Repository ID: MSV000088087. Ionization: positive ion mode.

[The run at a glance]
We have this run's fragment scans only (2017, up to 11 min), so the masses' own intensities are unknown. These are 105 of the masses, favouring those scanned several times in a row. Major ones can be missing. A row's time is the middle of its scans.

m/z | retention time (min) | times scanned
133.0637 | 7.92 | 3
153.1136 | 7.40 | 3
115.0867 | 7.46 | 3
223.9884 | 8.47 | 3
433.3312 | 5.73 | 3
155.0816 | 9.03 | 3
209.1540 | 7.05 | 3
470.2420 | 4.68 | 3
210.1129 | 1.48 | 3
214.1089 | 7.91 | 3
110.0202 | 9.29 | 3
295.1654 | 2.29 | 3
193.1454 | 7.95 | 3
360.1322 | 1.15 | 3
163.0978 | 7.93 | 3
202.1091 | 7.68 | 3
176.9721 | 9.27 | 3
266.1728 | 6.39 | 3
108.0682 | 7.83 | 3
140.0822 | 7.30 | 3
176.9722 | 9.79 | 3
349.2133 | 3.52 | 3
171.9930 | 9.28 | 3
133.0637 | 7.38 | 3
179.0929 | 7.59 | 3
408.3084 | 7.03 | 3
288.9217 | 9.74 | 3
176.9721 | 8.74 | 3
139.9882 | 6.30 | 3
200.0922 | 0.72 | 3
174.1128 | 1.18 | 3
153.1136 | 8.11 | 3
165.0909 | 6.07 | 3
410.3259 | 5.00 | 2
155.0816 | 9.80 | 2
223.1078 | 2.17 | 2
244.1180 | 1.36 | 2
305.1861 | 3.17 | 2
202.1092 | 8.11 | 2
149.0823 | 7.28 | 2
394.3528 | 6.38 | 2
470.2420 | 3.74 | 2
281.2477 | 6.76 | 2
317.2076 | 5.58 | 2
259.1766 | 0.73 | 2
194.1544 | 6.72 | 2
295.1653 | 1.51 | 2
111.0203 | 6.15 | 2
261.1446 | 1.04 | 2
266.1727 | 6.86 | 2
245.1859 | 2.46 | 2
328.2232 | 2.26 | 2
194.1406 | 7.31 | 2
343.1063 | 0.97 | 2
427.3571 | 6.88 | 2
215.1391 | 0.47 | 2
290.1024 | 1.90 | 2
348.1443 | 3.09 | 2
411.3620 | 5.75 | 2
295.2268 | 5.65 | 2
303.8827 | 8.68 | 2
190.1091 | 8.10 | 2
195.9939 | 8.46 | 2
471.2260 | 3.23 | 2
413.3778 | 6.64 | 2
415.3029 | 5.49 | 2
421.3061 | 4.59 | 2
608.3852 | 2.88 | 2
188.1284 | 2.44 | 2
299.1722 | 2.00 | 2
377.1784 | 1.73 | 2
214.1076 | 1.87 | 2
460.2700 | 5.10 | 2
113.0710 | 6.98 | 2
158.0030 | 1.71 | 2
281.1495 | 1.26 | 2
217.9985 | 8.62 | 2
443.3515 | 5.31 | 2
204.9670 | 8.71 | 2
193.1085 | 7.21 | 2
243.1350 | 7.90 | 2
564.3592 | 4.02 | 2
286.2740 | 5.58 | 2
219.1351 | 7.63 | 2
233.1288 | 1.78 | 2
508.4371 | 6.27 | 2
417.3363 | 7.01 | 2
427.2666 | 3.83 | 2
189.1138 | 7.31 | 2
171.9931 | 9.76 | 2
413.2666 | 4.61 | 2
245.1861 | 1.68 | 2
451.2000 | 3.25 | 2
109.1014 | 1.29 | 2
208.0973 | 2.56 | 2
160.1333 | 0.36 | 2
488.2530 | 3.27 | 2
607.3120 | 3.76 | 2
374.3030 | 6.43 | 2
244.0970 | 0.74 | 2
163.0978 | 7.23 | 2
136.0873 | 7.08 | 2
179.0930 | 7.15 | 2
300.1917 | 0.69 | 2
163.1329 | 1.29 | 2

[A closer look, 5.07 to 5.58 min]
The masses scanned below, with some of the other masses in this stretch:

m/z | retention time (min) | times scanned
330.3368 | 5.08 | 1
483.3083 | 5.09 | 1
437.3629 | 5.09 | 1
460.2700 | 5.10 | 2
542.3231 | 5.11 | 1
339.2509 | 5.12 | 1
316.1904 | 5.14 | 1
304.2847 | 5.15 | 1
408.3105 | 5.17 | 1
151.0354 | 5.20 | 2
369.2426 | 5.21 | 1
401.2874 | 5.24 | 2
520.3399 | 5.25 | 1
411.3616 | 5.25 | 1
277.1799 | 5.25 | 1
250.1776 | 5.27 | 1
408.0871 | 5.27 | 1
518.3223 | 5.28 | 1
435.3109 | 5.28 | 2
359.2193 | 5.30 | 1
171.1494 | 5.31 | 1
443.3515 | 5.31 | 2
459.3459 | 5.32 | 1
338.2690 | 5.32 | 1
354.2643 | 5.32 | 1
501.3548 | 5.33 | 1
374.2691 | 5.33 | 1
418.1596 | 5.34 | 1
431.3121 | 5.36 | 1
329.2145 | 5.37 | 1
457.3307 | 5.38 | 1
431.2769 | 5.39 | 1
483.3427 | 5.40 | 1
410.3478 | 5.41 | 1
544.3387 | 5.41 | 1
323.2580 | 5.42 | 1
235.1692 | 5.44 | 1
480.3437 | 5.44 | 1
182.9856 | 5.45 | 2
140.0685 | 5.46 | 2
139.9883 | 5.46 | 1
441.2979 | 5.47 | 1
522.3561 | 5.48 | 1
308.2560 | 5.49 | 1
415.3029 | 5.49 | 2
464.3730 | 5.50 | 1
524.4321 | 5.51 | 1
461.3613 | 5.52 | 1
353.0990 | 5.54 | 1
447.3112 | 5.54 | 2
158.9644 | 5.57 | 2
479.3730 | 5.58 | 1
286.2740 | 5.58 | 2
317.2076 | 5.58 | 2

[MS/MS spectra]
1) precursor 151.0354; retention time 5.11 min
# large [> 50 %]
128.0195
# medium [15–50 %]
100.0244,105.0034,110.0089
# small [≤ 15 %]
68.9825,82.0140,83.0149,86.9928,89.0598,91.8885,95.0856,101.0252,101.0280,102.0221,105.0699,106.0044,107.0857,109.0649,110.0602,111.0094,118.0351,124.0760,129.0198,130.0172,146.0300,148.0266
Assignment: Probably not a sample metabolite as such: magnesium adduct ion, MgC5H7N2O2+. (p = 0.79)

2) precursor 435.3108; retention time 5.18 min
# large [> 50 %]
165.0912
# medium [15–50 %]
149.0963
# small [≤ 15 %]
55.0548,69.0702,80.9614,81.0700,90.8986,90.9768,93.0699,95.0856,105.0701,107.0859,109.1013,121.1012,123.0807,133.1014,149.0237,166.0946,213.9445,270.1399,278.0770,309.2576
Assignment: Tentative composition C26H43O5+. (p = 0.66).
Fragment ions: 309.2576: C23H33+; 165.0912: C10H13O2+; 149.0963: C10H13O+; 149.0237: C8H5O3+; 133.1014: C10H13+; 109.1013: C8H13+; 107.0859: C8H11+; 105.0701: C8H9+; 95.0856: C7H11+; 81.0700: C6H9+; 69.0702: C5H9+

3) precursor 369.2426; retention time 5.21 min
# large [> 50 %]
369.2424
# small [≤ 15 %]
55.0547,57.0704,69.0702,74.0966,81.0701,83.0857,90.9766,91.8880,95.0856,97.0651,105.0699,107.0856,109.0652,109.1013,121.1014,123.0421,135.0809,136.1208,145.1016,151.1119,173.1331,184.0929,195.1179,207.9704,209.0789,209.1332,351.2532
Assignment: Tentative composition C24H33O3+. (p = 0.86).
Fragment ions: 369.2424: C24H33O3+ precursor; 209.1332: C16H17+; 195.1179: C15H15+; 173.1331: C13H17+; 151.1119: C10H15O+; 145.1016: C11H13+; 135.0809: C9H11O+; 121.1014: C9H13+; 109.1013: C8H13+; 109.0652: C7H9O+; 107.0856: C8H11+; 105.0699: C8H9+; 97.0651: C6H9O+; 95.0856: C7H11+; 83.0857: C6H11+; 81.0701: C6H9+; 69.0702: C5H9+; 57.0704: C4H9+; 55.0547: C4H7+

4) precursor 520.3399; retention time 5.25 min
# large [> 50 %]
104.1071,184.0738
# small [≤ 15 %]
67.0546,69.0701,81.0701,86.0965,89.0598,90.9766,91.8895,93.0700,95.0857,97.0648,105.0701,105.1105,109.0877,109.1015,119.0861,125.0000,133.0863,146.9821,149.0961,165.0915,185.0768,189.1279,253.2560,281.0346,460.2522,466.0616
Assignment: Ion C26H51NO7P+, likely [M+H]+ of C26H50NO7P; structure open. (p = 0.92). Class: Glycerophospholipids.
Fragment ions: 184.0738: C5H15NO4P+; 165.0915: C10H13O2+; 149.0961: C10H13O+; 119.0861: C9H11+; 104.1071: C5H14NO+; 97.0648: C6H9O+; 86.0965: C5H12N+; 81.0701: C6H9+; 67.0546: C5H7+

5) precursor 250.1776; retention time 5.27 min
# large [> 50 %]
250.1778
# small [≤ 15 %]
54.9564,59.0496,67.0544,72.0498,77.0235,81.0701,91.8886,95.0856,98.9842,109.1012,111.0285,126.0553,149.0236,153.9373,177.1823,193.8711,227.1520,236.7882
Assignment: Ion formula C13H25NNaO2+; adduct and structure open. This ion alone may not settle the call.

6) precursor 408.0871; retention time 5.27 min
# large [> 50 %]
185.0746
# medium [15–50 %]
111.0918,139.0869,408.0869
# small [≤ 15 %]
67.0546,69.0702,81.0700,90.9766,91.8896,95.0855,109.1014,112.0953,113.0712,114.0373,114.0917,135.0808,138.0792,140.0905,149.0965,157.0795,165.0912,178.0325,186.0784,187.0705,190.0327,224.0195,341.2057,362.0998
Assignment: Tentative composition C18H22N3O2S3+. (p = 0.69).
Fragment ions: 408.0869: C18H22N3O2S3+ precursor; 224.0195: C10H10NOS2+; 185.0746: C8H13N2OS+; 157.0795: C7H13N2S+; 149.0965: C10H13O+; 139.0869: C7H11N2O+; 114.0373: C5H8NS+; 111.0918: C6H11N2+; 81.0700: C6H9+
Possible structures for C18H21N3O2S3 [M+H]+ (probability): CN1C2SCC1(C)C(=O)N1C2CSC1C1CSC(c2ccccc2O)=N1 (in silico) (17%); none of these (83%)

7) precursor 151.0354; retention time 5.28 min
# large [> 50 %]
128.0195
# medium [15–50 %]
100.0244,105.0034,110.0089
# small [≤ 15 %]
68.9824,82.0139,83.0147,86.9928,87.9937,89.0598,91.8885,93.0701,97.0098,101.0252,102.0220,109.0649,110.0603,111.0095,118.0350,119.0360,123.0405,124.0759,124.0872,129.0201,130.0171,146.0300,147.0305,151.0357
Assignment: Probably not a sample metabolite as such: magnesium adduct ion, MgC5H7N2O2+. (p = 0.79)

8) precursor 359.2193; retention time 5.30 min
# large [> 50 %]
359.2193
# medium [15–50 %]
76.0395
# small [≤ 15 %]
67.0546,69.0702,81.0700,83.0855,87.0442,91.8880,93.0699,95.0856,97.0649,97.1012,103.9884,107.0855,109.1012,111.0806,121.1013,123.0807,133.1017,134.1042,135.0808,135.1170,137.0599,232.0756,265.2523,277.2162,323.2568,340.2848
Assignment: Tentative composition C20H32NaO4+. (p = 0.57).
Fragment ions: 359.2193: C20H32NaO4+ precursor; 277.2162: C18H29O2+ (C2H3NaO2 lost); 137.0599: C8H9O2+; 135.1170: C10H15+; 135.0808: C9H11O+; 133.1017: C10H13+; 123.0807: C8H11O+; 121.1013: C9H13+; 111.0806: C7H11O+; 109.1012: C8H13+; 107.0855: C8H11+; 97.1012: C7H13+; 97.0649: C6H9O+; 95.0856: C7H11+; 93.0699: C7H9+; 87.0442: C4H7O2+; 83.0855: C6H11+; 81.0700: C6H9+; 69.0702: C5H9+; 67.0546: C5H7+

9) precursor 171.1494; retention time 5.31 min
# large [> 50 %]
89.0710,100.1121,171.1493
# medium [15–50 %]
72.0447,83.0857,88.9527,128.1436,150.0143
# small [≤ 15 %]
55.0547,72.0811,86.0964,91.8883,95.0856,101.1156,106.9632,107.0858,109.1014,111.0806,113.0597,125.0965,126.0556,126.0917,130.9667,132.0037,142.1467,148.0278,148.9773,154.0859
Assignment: Ion C9H19N2O+, likely [M+H]+ of C9H18N2O; structure open. (p = 0.82).
Fragment ions: 171.1493: C9H19N2O+ precursor; 128.1436: C8H18N+ (HNCO lost); 126.0917: C7H12NO+ (C2H7N lost); 125.0965: C8H13O+ (CH6N2 lost); 111.0806: C7H11O+ (C2H8N2 lost); 109.1014: C8H13+ (CH6N2O lost); 107.0858: C8H11+; 100.1121: C6H14N+ (C3H5NO lost); 95.0856: C7H11+ (C2H8N2O lost); 89.0710: C3H9N2O+ (C6H10 lost); 86.0964: C5H12N+ (C4H7NO lost); 83.0857: C6H11+ (C3H8N2O lost); 72.0811: C4H10N+ (C5H9NO lost); 72.0447: C3H6NO+ (C6H13N lost); 55.0547: C4H7+

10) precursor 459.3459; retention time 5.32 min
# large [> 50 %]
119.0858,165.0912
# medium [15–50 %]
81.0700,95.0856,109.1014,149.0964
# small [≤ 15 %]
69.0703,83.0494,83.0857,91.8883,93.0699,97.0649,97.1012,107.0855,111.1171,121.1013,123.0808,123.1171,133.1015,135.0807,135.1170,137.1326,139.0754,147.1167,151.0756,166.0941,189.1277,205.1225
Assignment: Ion C29H47O4+, likely [M+H]+ of C29H46O4; structure open. (p = 0.86). Class: Prenol lipids.
Fragment ions: 205.1225: C13H17O2+; 189.1277: C13H17O+; 165.0912: C10H13O2+; 151.0756: C9H11O2+; 149.0964: C10H13O+; 147.1167: C11H15+; 139.0754: C8H11O2+; 137.1326: C10H17+; 135.1170: C10H15+; 135.0807: C9H11O+; 133.1015: C10H13+; 123.1171: C9H15+; 123.0808: C8H11O+; 121.1013: C9H13+; 119.0858: C9H11+; 111.1171: C8H15+; 109.1014: C8H13+; 107.0855: C8H11+; 97.1012: C7H13+; 97.0649: C6H9O+; 95.0856: C7H11+; 93.0699: C7H9+; 83.0857: C6H11+; 83.0494: C5H7O+; 81.0700: C6H9+; 69.0703: C5H9+
Possible structures for C29H46O4 [M+H]+ (probability): CC(=CCCC(C)CCCC(C)CCCC1(C)CCc2c(C)c(O)c(C)c(C)c2O1)C(=O)O (in silico) (13%); Cc1c(C)c2c(c(C=O)c1O)CCC(C)(C(=O)CCC(C)CCCC(C)CCCC(C)C)O2 (4%); none of these (83%)

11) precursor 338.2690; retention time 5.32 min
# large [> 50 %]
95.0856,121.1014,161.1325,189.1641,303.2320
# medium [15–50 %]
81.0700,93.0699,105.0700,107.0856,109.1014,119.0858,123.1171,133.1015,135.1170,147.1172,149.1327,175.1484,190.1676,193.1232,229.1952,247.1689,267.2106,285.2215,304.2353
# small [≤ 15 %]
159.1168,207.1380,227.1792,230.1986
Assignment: Ion C20H36NO3+, likely [M+NH4]+ of C20H32O3; structure open. (p = 0.90).
Fragment ions: 303.2320: C20H31O2+ (H2O + NH3 lost); 285.2215: C20H29O+ (2 H2O + NH3 lost); 267.2106: C20H27+; 229.1952: C17H25+; 227.1792: C17H23+; 207.1380: C13H19O2+; 193.1232: C12H17O2+; 189.1641: C14H21+; 175.1484: C13H19+; 161.1325: C12H17+; 159.1168: C12H15+; 149.1327: C11H17+; 147.1172: C11H15+; 135.1170: C10H15+; 133.1015: C10H13+; 123.1171: C9H15+; 121.1014: C9H13+; 119.0858: C9H11+; 109.1014: C8H13+; 107.0856: C8H11+; 105.0700: C8H9+; 95.0856: C7H11+; 93.0699: C7H9+; 81.0700: C6H9+

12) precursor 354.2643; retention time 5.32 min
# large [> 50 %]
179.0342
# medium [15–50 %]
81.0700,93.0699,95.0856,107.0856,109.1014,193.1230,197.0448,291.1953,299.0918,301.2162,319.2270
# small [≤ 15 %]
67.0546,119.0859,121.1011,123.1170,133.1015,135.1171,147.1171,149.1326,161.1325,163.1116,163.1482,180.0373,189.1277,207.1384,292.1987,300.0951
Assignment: Tentative composition C20H36NO4+. (p = 0.83).
Fragment ions: 319.2270: C20H31O3+ (H2O + NH3 lost); 301.2162: C20H29O2+ (2 H2O + NH3 lost); 291.1953: C18H27O3+; 207.1384: C13H19O2+; 193.1230: C12H17O2+; 189.1277: C13H17O+; 163.1482: C12H19+; 163.1116: C11H15O+; 161.1325: C12H17+; 149.1326: C11H17+; 147.1171: C11H15+; 135.1171: C10H15+; 133.1015: C10H13+; 123.1170: C9H15+; 121.1011: C9H13+; 119.0859: C9H11+; 109.1014: C8H13+; 107.0856: C8H11+; 95.0856: C7H11+; 93.0699: C7H9+; 81.0700: C6H9+; 67.0546: C5H7+

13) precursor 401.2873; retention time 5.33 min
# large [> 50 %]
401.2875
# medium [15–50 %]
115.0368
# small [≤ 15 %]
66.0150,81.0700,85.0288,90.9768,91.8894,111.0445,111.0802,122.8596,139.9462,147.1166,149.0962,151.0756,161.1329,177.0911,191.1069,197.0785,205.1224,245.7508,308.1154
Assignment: Ion C20H42NaO6+, likely [M+Na]+ of C20H42O6; structure open. A better scan would help confirm this. (p = 0.80).
Fragment ions: 401.2875: C20H42NaO6+ precursor; 161.1329: C12H17+; 151.0756: C9H11O2+; 149.0962: C10H13O+; 147.1166: C11H15+; 115.0368: C3H8NaO3+; 111.0802: C7H11O+; 111.0445: C6H7O2+; 85.0288: C4H5O2+; 81.0700: C6H9+

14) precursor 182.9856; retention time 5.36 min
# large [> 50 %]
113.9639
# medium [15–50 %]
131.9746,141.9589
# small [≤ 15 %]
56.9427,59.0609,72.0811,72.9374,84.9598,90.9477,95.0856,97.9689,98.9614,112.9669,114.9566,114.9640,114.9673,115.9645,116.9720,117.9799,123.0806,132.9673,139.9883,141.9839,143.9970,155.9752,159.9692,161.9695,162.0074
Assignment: Likely inorganic or metal-containing ion. (p = 0.80)

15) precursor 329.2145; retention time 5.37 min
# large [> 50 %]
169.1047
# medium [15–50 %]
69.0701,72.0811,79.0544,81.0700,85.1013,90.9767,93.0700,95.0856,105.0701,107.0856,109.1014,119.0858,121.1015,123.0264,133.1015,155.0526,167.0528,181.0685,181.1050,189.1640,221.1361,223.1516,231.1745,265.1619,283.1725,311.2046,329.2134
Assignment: Tentative composition C18H33O3S+. The call may need more than this one scan. (p = 0.59).
Fragment ions: 329.2134: C18H33O3S+ precursor; 311.2046: C18H31O2S+ (H2O lost); 283.1725: C16H27O2S+ (C2H6O lost); 265.1619: C16H25OS+; 231.1745: C16H23O+; 223.1516: C14H23S+; 189.1640: C14H21+; 181.1050: C11H17S+; 169.1047: C10H17S+; 167.0528: C9H11OS+; 155.0526: C8H11OS+; 133.1015: C10H13+; 123.0264: C7H7S+; 121.1015: C9H13+; 119.0858: C9H11+; 109.1014: C8H13+; 107.0856: C8H11+; 105.0701: C8H9+; 95.0856: C7H11+; 93.0700: C7H9+; 85.1013: C6H13+; 81.0700: C6H9+; 79.0544: C6H7+; 69.0701: C5H9+

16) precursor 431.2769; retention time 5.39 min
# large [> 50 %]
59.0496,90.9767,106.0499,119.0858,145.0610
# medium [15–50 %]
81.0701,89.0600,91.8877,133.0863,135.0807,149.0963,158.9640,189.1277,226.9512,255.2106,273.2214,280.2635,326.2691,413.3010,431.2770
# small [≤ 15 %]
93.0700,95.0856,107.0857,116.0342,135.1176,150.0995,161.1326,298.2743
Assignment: Fragments with one fitting formula: 161.1326 C12H17+, 149.0963 C10H13O+, 145.0610 C5H9N2O3+, 135.0807 C9H11O+, 133.0863 C6H13O3+, 119.0858 C9H11+, 116.0342 C4H6NO3+, 107.0857 C8H11+, 106.0499 C3H8NO3+, 95.0856 C7H11+, 93.0700 C7H9+, 89.0600 C4H9O2+, 81.0701 C6H9+, 59.0496 C3H7O+.

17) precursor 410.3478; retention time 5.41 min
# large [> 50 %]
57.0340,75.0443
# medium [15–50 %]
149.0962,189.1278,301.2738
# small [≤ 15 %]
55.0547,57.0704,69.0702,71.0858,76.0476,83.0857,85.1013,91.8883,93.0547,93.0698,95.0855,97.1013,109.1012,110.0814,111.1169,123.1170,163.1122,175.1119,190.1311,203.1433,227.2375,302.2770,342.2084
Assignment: [M+NH4]+ of C21H44O6; a weak lead is 3-[2-[2-(2-dodecoxyethoxy)ethoxy]ethoxy]propane-1,2-diol, CCCCCCCCCCCCOCCOCCOCCOCC(O)CO or something close to it. (p = 0.51).
Fragment ions: 301.2738: C18H37O3+; 189.1278: C13H17O+; 175.1119: C12H15O+; 149.0962: C10H13O+; 111.1169: C8H15+; 97.1013: C7H13+; 83.0857: C6H11+; 75.0443: C3H7O2+; 71.0858: C5H11+; 69.0702: C5H9+; 57.0704: C4H9+; 57.0340: C3H5O+

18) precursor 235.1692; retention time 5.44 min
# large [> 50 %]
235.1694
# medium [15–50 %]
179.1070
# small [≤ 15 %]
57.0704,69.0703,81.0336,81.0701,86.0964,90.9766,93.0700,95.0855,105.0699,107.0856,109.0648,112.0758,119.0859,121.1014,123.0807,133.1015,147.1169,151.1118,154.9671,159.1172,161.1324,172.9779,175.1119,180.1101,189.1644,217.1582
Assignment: Ion formula C15H23O2+; adduct and structure open. (p = 1.00).
Fragment ions: 235.1694: C15H23O2+ precursor; 217.1582: C15H21O+ (H2O lost); 189.1644: C14H21+ (CH2O2 lost); 179.1070: C11H15O2+ (C4H8 lost); 175.1119: C12H15O+ (C3H8O lost); 161.1324: C12H17+ (C3H6O2 lost); 159.1172: C12H15+ (C3H8O2 lost); 151.1118: C10H15O+ (C5H8O lost); 147.1169: C11H15+ (C4H8O2 lost); 133.1015: C10H13+; 123.0807: C8H11O+; 121.1014: C9H13+; 119.0859: C9H11+; 109.0648: C7H9O+; 107.0856: C8H11+; 105.0699: C8H9+; 95.0855: C7H11+; 93.0700: C7H9+; 81.0701: C6H9+; 81.0336: C5H5O+; 69.0703: C5H9+; 57.0704: C4H9+

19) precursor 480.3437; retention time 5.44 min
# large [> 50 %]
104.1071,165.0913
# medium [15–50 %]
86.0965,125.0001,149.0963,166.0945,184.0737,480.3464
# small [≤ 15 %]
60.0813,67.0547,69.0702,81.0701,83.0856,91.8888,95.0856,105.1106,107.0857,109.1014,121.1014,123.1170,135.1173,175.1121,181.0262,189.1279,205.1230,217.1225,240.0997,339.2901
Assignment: Ion C24H51NO6P+, likely [M+H]+ of C24H50NO6P; structure open. (p = 0.96). Class: Glycerophospholipids.
Fragment ions: 480.3464: C24H51NO6P+ precursor; 339.2901: C21H39O3+; 240.0997: C8H19NO5P+; 205.1230: C13H17O2+; 189.1279: C13H17O+; 184.0737: C5H15NO4P+; 181.0262: C5H10O5P+; 165.0913: C10H13O2+; 149.0963: C10H13O+; 135.1173: C10H15+; 125.0001: C2H6O4P+; 123.1170: C9H15+; 121.1014: C9H13+; 109.1014: C8H13+; 107.0857: C8H11+; 104.1071: C5H14NO+; 95.0856: C7H11+; 86.0965: C5H12N+; 83.0856: C6H11+; 81.0701: C6H9+; 69.0702: C5H9+; 67.0547: C5H7+; 60.0813: C3H10N+

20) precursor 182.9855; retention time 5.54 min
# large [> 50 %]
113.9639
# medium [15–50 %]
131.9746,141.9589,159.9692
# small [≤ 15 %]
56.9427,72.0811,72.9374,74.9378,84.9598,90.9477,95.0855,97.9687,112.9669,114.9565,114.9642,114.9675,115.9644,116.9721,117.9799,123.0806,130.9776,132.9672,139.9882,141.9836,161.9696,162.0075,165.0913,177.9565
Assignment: Likely inorganic or metal-containing ion. (p = 0.80)

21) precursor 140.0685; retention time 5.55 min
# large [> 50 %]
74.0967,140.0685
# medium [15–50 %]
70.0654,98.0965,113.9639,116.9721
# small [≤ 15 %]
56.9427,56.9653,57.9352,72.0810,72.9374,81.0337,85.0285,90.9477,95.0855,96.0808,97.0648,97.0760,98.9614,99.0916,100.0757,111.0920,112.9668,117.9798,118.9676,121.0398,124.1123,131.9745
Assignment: Fragments with one fitting formula: 100.0757 C5H10NO+, 72.0810 C4H10N+, 70.0654 C4H8N+.

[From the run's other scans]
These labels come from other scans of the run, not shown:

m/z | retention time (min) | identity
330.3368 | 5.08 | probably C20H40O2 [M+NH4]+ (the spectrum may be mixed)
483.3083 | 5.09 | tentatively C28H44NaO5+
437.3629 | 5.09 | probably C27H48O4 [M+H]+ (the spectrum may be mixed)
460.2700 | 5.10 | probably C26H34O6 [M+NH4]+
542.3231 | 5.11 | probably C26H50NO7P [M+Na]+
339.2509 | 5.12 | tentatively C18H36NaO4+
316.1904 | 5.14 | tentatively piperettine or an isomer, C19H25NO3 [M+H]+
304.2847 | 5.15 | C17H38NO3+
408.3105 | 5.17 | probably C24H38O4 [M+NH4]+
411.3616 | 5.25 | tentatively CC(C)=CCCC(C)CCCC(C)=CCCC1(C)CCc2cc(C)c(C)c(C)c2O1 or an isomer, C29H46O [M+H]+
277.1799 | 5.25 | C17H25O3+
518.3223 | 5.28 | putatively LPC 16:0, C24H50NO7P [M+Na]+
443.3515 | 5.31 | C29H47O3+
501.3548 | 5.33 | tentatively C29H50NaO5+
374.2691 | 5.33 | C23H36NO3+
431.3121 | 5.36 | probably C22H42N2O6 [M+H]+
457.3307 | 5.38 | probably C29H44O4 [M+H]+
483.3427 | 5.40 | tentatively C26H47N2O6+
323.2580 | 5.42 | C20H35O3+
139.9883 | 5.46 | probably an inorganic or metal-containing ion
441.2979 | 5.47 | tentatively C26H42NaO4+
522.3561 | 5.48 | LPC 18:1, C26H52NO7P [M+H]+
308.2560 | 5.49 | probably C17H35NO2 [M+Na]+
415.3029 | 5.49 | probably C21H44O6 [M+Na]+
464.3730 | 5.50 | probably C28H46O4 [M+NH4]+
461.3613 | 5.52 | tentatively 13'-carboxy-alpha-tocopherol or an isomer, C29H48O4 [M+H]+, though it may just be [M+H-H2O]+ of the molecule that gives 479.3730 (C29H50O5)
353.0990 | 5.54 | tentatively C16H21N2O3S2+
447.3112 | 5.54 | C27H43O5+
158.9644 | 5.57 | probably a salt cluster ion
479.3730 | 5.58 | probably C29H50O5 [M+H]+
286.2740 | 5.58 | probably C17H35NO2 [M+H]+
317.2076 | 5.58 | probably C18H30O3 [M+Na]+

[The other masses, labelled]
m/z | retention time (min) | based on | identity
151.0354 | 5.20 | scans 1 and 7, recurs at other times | probably a magnesium adduct ion (perhaps background, or a peak's tail)
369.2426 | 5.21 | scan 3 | tentatively C24H33O3+
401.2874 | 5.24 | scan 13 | probably C20H42O6 [M+Na]+
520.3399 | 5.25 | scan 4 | probably C26H50NO7P [M+H]+
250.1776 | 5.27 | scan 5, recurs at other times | probably C13H25NNaO2+ (perhaps background, or a peak's tail)
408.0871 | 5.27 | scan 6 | tentatively C18H22N3O2S3+
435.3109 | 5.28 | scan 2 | tentatively C26H43O5+
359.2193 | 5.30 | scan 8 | tentatively C20H32NaO4+
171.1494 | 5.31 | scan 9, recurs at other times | probably C9H18N2O [M+H]+ (perhaps background, or a peak's tail)
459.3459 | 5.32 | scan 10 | probably C29H46O4 [M+H]+
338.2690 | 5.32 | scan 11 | probably C20H32O3 [M+NH4]+
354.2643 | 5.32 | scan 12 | tentatively C20H36NO4+
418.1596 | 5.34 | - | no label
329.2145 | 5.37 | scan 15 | tentatively C18H33O3S+
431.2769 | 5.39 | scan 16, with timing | probably [M+K]+ of the molecule that gives 410.3478 (C21H44O6), usually a lab contaminant
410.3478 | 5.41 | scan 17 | tentatively 3-[2-[2-(2-dodecoxyethoxy)ethoxy]ethoxy]propane-1,2-diol or an isomer, C21H44O6 [M+NH4]+, usually a lab contaminant
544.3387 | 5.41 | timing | probably [M+Na]+ of the molecule that gives 522.3561 (LPC 18:1)
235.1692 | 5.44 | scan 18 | C15H23O2+
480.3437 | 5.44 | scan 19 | probably C24H50NO6P [M+H]+
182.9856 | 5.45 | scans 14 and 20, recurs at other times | probably an inorganic or metal-containing ion (perhaps background, or a peak's tail)
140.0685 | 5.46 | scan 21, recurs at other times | no label (perhaps background, or a peak's tail)
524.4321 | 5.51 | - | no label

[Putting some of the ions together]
- At 5.41 min, 2 masses probably come from one molecule, tentatively 3-[2-[2-(2-dodecoxyethoxy)ethoxy]ethoxy]propane-1,2-diol or an isomer (C21H44O6), usually a lab contaminant: 410.3478 [M+NH4]+ and 431.2769 [M+K]+.
- At 5.48 min, 2 masses probably come from one molecule, LPC 18:1 (C26H52NO7P): 522.3561 [M+H]+ and 544.3387 [M+Na]+.